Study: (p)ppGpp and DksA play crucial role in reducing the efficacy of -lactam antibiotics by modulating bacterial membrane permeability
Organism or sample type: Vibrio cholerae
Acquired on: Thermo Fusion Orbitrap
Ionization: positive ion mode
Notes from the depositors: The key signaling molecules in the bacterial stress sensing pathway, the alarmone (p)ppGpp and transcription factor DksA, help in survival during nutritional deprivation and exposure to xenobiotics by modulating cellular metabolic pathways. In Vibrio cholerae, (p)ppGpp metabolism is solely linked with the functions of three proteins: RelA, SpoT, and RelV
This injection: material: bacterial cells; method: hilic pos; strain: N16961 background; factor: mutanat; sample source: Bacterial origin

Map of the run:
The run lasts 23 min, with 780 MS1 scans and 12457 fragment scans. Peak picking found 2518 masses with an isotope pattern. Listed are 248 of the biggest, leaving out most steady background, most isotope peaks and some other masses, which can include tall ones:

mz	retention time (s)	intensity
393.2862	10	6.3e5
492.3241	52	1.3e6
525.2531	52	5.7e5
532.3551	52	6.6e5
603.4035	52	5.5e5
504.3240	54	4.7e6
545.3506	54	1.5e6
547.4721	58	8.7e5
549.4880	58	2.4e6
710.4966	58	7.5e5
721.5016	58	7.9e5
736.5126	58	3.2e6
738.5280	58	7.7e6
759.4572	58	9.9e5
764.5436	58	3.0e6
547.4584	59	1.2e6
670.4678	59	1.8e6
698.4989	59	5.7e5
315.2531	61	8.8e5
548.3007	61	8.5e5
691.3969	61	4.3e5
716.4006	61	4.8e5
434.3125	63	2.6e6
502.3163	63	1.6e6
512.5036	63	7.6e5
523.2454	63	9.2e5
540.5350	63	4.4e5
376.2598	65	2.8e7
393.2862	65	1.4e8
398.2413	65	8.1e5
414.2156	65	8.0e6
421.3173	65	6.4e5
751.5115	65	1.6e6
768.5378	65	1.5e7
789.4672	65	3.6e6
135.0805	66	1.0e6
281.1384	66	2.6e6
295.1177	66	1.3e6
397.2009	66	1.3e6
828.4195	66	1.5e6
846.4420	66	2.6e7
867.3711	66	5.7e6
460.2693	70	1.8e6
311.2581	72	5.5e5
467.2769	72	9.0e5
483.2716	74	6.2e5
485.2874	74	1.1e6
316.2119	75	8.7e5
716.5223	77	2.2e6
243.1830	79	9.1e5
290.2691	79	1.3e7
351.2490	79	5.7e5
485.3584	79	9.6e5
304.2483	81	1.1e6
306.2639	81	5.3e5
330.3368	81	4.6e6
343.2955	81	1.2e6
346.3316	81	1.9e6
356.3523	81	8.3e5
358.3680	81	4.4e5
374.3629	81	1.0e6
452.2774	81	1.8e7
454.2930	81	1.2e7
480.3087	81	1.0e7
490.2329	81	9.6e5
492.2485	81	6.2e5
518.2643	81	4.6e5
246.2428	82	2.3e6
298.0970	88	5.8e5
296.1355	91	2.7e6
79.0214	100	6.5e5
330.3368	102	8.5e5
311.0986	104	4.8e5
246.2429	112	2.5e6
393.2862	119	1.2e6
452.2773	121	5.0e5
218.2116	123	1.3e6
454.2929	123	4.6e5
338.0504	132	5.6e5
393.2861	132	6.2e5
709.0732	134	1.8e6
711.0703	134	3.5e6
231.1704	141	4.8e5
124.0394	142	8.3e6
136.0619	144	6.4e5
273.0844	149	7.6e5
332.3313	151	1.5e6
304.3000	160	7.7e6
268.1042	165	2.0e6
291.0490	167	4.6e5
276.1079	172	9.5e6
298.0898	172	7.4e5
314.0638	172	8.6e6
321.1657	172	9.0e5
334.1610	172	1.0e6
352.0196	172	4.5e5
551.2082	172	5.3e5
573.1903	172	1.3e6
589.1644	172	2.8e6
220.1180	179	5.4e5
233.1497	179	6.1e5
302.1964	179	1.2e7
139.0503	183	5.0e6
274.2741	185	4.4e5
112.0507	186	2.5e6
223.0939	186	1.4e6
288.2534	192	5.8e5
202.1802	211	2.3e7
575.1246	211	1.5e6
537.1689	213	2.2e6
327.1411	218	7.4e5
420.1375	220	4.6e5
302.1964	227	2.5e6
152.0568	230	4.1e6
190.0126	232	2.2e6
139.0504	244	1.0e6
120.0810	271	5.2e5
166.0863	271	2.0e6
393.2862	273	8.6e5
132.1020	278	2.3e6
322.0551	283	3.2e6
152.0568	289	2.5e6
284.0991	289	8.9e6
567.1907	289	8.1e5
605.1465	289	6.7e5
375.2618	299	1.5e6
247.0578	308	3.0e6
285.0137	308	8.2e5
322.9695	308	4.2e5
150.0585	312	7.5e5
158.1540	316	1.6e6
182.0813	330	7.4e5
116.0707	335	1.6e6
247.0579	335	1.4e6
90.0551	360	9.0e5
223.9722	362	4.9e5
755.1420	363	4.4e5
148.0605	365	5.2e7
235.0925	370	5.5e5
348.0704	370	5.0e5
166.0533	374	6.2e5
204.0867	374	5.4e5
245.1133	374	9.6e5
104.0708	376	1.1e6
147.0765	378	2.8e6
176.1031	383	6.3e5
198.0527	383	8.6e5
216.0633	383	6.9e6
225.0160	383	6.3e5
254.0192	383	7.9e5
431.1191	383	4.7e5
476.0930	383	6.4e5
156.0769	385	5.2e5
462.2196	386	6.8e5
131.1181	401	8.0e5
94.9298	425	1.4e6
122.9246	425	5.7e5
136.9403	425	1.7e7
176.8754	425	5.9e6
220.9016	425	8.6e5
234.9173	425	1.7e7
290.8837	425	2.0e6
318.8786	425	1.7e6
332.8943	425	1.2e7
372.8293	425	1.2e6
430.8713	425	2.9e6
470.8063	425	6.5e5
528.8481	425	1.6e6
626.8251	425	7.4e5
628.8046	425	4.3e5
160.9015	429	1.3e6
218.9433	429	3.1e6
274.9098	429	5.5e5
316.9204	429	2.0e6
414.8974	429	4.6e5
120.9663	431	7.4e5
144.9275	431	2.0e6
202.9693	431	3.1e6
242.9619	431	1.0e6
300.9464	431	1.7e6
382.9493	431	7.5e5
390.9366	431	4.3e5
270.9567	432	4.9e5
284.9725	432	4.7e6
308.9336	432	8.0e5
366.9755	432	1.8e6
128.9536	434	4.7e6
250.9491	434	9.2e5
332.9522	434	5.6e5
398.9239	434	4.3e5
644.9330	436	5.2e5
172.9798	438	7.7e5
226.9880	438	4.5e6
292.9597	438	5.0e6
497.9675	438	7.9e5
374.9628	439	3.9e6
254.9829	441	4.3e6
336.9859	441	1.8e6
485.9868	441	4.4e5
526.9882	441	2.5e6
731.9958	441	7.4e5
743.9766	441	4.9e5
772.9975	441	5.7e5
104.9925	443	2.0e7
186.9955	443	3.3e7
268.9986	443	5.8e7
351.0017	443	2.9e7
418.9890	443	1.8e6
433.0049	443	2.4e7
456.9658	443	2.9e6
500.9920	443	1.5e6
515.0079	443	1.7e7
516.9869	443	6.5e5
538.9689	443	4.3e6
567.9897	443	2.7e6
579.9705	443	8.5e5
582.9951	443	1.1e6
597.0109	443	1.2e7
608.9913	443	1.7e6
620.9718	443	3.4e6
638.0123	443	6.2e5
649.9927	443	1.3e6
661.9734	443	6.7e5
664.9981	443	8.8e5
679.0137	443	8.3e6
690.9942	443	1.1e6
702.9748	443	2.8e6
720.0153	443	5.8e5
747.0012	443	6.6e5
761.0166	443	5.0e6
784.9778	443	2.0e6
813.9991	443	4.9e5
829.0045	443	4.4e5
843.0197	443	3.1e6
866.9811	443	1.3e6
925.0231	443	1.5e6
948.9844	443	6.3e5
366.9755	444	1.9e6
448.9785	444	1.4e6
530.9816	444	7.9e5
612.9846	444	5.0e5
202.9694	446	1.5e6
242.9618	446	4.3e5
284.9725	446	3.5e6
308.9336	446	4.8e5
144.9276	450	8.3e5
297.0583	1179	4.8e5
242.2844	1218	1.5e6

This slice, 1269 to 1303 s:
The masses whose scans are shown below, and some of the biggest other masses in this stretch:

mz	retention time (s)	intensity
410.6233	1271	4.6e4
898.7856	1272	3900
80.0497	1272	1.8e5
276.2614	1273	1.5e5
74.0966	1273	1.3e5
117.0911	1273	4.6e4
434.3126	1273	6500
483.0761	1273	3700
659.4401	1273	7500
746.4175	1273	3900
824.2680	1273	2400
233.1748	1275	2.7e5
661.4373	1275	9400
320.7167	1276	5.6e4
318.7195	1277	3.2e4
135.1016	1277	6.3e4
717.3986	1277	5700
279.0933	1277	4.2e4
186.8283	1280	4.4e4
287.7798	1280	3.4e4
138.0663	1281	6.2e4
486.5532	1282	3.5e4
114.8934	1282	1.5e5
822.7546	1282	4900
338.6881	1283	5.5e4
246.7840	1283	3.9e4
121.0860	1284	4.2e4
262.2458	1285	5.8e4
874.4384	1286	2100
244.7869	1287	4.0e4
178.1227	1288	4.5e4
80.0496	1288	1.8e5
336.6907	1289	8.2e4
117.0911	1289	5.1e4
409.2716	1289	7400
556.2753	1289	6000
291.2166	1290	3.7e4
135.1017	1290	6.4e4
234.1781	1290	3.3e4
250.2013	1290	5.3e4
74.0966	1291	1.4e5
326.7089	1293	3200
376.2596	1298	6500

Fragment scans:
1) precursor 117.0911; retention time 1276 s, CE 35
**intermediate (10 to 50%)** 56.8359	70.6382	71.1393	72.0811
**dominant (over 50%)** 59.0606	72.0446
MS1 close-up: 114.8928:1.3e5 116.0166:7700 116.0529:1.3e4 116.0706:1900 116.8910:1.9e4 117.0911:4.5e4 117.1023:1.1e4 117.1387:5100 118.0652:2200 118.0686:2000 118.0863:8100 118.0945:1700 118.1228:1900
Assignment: Likely formula C6H12O2 ([M+H]+, ion C6H13O2+). Some main peaks are unassigned, so the spectrum may be mixed.

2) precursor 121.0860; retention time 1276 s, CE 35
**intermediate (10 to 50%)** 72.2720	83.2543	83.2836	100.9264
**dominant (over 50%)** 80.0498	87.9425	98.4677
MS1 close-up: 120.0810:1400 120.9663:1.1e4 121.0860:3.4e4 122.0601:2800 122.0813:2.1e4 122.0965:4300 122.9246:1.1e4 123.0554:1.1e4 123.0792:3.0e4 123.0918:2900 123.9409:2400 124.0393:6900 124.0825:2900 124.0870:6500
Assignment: Ion formula probably C5H13O3+. Some main peaks are unassigned, so the spectrum may be mixed.

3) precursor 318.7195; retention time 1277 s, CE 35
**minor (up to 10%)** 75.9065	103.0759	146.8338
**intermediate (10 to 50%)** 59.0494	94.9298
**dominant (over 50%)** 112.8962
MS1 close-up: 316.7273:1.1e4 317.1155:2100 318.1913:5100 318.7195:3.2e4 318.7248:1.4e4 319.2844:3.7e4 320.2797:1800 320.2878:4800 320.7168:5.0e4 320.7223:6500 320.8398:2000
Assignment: Likely inorganic or metal-containing ion. The spectrum may be mixed.

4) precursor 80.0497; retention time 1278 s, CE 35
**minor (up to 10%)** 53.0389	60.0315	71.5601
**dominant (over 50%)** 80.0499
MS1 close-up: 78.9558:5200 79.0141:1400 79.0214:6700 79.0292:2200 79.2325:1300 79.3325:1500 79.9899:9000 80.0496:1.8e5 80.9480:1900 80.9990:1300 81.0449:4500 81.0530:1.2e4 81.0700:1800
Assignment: Composition C5H6N+; not identified further. This scan alone may not settle the call.
Peaks:
  53.0389 C4H5+
  80.0499 precursor

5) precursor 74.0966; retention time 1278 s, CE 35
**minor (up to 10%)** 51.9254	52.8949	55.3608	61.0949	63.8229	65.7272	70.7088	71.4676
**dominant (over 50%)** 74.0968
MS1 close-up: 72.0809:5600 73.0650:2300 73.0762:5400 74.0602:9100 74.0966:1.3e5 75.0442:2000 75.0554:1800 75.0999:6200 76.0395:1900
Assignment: Ion formula probably C4H12N+. This scan alone may not settle the call.

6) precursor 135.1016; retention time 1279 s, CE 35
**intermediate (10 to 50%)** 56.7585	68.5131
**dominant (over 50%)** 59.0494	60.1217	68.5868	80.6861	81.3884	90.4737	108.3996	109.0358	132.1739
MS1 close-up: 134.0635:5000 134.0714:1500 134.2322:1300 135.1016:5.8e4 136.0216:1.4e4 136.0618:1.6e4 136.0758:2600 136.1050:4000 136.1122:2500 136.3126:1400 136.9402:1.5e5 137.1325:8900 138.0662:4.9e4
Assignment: Likely formula C6H14O3 ([M+H]+, ion C6H15O3+). Some main peaks are unassigned, so the spectrum may be mixed.

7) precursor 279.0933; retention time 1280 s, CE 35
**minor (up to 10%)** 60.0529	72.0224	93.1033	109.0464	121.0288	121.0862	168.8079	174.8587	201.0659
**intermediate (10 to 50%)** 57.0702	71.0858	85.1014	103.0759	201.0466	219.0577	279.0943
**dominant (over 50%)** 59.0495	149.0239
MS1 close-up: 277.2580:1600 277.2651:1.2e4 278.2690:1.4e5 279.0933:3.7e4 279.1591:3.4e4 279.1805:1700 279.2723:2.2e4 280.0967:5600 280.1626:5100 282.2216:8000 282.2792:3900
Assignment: Ion formula probably C18H16OP+. The spectrum may be mixed.

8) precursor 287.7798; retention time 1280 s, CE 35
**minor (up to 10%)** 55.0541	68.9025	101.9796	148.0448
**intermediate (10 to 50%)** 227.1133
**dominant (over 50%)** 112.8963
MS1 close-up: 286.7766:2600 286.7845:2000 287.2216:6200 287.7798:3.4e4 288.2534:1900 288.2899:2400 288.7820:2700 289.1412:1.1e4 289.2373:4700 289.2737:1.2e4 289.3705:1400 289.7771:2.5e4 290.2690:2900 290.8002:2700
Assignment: Likely inorganic or metal-containing ion.

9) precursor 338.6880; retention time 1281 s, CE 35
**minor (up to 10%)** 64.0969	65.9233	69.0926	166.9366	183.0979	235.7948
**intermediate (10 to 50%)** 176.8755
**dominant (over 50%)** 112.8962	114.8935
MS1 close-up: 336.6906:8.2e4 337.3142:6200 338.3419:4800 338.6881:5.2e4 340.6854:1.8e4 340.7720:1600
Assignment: Likely inorganic or metal-containing ion. This scan alone may not settle the call.

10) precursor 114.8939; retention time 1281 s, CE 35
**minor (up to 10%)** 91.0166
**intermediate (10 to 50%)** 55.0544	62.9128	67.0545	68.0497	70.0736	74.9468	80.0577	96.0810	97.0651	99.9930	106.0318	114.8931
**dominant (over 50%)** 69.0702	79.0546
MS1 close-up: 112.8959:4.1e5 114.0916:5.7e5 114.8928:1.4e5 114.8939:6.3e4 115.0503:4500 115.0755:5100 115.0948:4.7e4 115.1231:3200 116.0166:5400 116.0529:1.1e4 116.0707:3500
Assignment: Formula: undetermined. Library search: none.

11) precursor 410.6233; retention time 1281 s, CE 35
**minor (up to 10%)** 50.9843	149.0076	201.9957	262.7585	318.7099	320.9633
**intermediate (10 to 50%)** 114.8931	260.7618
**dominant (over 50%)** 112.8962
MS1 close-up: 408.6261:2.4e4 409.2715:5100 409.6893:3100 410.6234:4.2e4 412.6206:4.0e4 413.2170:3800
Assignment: Likely inorganic or metal-containing ion. This scan alone may not settle the call.

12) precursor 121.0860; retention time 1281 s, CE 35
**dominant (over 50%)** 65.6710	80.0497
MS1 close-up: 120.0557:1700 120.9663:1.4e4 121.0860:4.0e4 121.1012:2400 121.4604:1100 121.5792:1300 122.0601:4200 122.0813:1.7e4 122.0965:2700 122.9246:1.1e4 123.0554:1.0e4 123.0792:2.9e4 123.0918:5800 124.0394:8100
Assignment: Composition C5H13O3+; not identified further. This scan alone may not settle the call. Some main peaks are unassigned, so the spectrum may be mixed.

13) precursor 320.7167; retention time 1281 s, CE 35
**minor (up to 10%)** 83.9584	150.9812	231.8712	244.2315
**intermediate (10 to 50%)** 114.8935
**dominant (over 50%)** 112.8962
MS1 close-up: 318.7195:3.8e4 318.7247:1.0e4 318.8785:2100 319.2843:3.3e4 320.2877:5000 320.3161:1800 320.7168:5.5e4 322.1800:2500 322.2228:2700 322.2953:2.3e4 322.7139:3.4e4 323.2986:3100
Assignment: Likely inorganic or metal-containing ion. This scan alone may not settle the call.

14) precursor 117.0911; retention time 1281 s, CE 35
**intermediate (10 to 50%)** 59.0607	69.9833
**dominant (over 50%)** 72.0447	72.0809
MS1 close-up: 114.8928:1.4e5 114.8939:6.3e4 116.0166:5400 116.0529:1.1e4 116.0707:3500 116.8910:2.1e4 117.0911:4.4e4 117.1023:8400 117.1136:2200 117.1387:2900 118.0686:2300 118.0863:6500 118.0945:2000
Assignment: Ion formula probably C6H13O2+. May be an in-source fragment. Some main peaks are unassigned, so the spectrum may be mixed.

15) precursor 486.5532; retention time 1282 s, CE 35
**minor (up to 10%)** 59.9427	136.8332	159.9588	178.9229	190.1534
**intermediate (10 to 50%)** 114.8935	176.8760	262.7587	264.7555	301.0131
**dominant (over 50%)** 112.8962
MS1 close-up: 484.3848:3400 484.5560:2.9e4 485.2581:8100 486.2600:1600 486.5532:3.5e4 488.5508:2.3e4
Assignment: Likely inorganic or metal-containing ion.

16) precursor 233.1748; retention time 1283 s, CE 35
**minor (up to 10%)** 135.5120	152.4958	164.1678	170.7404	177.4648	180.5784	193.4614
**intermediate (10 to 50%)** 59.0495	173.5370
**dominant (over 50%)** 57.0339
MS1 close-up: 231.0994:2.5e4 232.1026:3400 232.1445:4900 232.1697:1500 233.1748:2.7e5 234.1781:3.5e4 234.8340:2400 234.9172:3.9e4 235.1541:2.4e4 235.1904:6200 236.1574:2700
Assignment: Composition C12H25O4+; not identified further.
Possible structures (probability):
  0.05 Tetrapropylene glycol, CC(O)COC(C)COC(C)COC(C)CO as [M+H-H2O]+
  0.05 CC=COCC(C)OCC(C)OCC(C)O as [M+H]+
  0.04 CC=COC(C)COCC(C)OCC(C)O as [M+H]+ (in silico)
  0.04 3-[3-(3-prop-2-enoxypropoxy)propoxy]propan-1-ol, C=CCOCCCOCCCOCCCO as [M+H]+
  0.82 other
Peaks:
  57.0339 C3H5O+
  59.0495 C3H7O+

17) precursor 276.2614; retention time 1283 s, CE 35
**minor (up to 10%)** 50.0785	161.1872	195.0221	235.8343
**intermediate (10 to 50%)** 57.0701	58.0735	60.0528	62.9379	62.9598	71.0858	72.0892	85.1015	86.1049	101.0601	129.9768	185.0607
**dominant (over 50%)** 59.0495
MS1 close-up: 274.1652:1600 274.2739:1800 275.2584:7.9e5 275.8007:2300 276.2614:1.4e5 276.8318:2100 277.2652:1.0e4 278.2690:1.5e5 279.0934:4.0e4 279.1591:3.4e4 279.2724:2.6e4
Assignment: Likely formula C16H34O3 ([M+H]+, ion C16H35O3+). The selected precursor is its M+1 isotope peak.

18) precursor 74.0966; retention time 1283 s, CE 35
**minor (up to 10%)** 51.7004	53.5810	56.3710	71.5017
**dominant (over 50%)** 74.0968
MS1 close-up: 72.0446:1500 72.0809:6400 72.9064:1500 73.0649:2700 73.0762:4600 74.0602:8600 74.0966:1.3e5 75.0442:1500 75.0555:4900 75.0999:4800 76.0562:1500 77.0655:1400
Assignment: Ion formula probably C4H12N+. This scan alone may not settle the call.

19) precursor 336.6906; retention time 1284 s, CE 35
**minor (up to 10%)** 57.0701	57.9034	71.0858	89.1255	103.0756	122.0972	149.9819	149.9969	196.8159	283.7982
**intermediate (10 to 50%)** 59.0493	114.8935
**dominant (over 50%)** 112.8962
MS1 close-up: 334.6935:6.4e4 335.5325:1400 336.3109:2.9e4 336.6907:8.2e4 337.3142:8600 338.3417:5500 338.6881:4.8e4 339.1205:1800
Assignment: Likely inorganic or metal-containing ion.

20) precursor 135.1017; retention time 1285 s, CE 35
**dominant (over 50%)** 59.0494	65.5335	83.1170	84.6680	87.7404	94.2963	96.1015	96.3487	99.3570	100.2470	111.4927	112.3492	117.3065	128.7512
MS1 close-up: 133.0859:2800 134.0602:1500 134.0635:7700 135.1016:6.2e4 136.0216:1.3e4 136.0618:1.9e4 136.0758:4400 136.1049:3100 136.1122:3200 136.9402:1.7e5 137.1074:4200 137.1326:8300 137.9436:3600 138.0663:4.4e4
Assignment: Likely formula C6H14O3 ([M+H]+, ion C6H15O3+). Some main peaks are unassigned, so the spectrum may be mixed.

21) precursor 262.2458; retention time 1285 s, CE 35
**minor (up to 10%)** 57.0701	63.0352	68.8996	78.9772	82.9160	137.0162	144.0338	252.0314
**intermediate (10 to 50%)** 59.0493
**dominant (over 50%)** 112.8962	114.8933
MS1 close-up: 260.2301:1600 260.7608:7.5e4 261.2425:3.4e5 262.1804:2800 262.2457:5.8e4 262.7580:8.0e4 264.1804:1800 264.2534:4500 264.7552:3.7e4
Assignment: Composition C15H33O3+; not identified further. The selected precursor is its M+1 isotope peak. The spectrum may be mixed.

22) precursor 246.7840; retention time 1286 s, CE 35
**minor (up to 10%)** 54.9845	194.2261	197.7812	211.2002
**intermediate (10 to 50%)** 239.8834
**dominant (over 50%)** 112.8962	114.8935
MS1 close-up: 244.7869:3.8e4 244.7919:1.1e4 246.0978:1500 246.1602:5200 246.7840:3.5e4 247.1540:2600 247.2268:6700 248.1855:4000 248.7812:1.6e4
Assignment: Likely inorganic or metal-containing ion. This scan alone may not settle the call.

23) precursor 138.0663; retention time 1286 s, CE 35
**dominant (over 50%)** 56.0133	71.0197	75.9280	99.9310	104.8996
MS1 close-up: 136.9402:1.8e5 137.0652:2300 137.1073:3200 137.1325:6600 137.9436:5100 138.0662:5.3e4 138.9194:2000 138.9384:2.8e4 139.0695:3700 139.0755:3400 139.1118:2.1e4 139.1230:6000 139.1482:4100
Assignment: Ion formula probably C6H8N3O+. Some main peaks are unassigned, so the spectrum may be mixed.

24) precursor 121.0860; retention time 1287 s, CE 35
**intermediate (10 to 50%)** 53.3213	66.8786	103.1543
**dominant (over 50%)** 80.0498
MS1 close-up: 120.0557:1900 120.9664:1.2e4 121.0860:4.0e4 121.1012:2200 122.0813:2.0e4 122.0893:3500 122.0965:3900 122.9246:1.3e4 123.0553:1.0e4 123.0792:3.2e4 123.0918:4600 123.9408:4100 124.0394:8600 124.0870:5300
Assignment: Ion formula probably C5H13O3+. This scan alone may not settle the call. Some main peaks are unassigned, so the spectrum may be mixed.

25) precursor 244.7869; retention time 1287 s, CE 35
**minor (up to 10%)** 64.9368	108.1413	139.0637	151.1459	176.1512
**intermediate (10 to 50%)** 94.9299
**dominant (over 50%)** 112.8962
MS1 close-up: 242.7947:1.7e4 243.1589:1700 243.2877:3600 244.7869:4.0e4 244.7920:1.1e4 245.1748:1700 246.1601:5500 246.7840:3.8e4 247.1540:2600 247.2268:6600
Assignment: Likely inorganic or metal-containing ion.

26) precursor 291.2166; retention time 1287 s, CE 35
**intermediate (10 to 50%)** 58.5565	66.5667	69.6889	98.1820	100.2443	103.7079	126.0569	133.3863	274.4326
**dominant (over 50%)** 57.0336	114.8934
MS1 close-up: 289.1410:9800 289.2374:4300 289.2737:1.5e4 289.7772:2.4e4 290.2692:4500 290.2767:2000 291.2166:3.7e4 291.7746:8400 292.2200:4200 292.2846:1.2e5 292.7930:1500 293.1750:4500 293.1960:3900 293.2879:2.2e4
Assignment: Ion formula probably C15H31O5+. Some main peaks are unassigned, so the spectrum may be mixed.

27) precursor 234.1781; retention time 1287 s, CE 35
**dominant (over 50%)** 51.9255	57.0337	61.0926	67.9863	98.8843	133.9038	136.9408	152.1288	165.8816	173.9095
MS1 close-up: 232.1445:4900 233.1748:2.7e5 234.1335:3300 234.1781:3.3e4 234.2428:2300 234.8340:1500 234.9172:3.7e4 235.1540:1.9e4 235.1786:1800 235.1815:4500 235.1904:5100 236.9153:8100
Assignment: Ion formula probably C12H25O4+. The selected precursor is its M+1 isotope peak. The spectrum may be mixed.

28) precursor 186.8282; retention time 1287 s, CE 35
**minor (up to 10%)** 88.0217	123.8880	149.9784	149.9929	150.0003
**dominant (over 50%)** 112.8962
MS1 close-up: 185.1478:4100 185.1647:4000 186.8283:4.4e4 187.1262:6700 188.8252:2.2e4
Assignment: Likely inorganic or metal-containing ion. This scan alone may not settle the call.

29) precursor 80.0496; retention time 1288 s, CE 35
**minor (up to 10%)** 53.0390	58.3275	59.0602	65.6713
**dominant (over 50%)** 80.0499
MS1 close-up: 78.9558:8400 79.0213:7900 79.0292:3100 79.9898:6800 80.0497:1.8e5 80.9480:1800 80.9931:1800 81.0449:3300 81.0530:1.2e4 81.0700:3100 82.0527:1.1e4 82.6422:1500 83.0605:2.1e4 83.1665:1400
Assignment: Composition C5H6N+; not identified further. This scan alone may not settle the call.
Peaks:
  53.0390 C4H5+
  80.0499 precursor

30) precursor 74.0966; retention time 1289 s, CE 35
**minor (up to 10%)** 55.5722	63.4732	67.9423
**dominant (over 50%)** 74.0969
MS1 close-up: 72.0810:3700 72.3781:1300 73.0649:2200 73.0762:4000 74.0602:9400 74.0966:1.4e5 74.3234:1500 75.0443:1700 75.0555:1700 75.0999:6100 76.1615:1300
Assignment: Ion formula probably C4H12N+. This scan alone may not settle the call.

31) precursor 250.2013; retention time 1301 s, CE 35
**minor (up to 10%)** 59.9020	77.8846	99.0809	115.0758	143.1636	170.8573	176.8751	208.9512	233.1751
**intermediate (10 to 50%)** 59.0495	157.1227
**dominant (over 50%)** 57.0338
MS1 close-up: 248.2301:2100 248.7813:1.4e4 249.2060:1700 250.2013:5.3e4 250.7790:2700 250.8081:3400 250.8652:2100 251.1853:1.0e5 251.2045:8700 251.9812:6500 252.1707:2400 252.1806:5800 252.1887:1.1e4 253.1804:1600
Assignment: Ion formula probably C12H28NO4+.
Possible structures for C12H24O4 [M+NH4]+ (probability):
  0.31 C=CCOCC(C)OCC(C)OCC(C)O
  0.05 2-[2-(2-prop-2-enoxypropoxy)propoxy]propan-1-ol, C=CCOC(C)COC(C)COC(C)CO
  0.64 other
Peaks:
  57.0338 C3H5O+
  59.0495 C3H7O+
  99.0809 C6H11O+
  115.0758 C6H11O2+
  157.1227 C9H17O2+
  233.1751 C12H25O4+

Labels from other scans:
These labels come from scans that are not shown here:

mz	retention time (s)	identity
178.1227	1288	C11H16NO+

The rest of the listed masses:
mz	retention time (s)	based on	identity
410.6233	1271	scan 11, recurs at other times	probably an inorganic or metal-containing ion (perhaps background, or a peak's tail)
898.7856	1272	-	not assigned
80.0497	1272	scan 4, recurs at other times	probably C5H6N+ (perhaps background, or a peak's tail)
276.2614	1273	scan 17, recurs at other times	perhaps an isotope peak of C16H35O3+ (perhaps background, or a peak's tail)
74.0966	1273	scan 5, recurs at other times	tentatively C4H12N+ (perhaps background, or a peak's tail)
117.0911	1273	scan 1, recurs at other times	probably C6H12O2 [M+H]+ (the spectrum may be mixed) (perhaps background, or a peak's tail)
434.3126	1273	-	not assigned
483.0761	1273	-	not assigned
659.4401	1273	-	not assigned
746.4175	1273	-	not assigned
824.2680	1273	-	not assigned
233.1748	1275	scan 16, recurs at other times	C12H25O4+ (perhaps background, or a peak's tail)
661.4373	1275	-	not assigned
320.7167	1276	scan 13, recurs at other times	probably an inorganic or metal-containing ion (perhaps background, or a peak's tail)
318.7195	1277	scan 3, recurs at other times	probably an inorganic or metal-containing ion (perhaps background, or a peak's tail)
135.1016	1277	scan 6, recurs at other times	probably C6H14O3 [M+H]+ (the spectrum may be mixed) (perhaps background, or a peak's tail)
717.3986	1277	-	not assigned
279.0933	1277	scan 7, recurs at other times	tentatively C18H16OP+ (the spectrum may be mixed) (perhaps background, or a peak's tail)
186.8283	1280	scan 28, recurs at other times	probably an inorganic or metal-containing ion (perhaps background, or a peak's tail)
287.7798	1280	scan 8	probably an inorganic or metal-containing ion
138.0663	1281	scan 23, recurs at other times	tentatively C6H8N3O+ (the spectrum may be mixed) (perhaps background, or a peak's tail)
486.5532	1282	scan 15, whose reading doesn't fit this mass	not assigned
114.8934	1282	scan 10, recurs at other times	not assigned (perhaps background, or a peak's tail)
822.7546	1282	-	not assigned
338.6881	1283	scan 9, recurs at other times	probably an inorganic or metal-containing ion (perhaps background, or a peak's tail)
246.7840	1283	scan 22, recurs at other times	probably an inorganic or metal-containing ion (perhaps background, or a peak's tail)
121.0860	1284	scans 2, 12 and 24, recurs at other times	tentatively C5H13O3+ (the spectrum may be mixed) (perhaps background, or a peak's tail)
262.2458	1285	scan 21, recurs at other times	perhaps an isotope peak of C15H33O3+ (perhaps background, or a peak's tail)
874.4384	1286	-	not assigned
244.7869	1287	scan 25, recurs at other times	probably an inorganic or metal-containing ion (perhaps background, or a peak's tail)
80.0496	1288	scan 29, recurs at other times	probably C5H6N+ (perhaps background, or a peak's tail)
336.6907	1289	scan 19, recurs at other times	probably an inorganic or metal-containing ion (perhaps background, or a peak's tail)
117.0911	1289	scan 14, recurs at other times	tentatively C6H13O2+ (the spectrum may be mixed) (perhaps background, or a peak's tail)
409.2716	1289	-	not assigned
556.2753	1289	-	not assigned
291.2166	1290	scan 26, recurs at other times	tentatively C15H31O5+ (the spectrum may be mixed) (perhaps background, or a peak's tail)
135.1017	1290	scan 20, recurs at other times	probably C6H14O3 [M+H]+ (the spectrum may be mixed) (perhaps background, or a peak's tail)
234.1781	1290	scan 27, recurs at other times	perhaps an isotope peak of C12H25O4+ (perhaps background, or a peak's tail)
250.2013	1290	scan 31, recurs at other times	tentatively C12H28NO4+ (perhaps background, or a peak's tail)
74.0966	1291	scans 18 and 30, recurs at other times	tentatively C4H12N+ (perhaps background, or a peak's tail)
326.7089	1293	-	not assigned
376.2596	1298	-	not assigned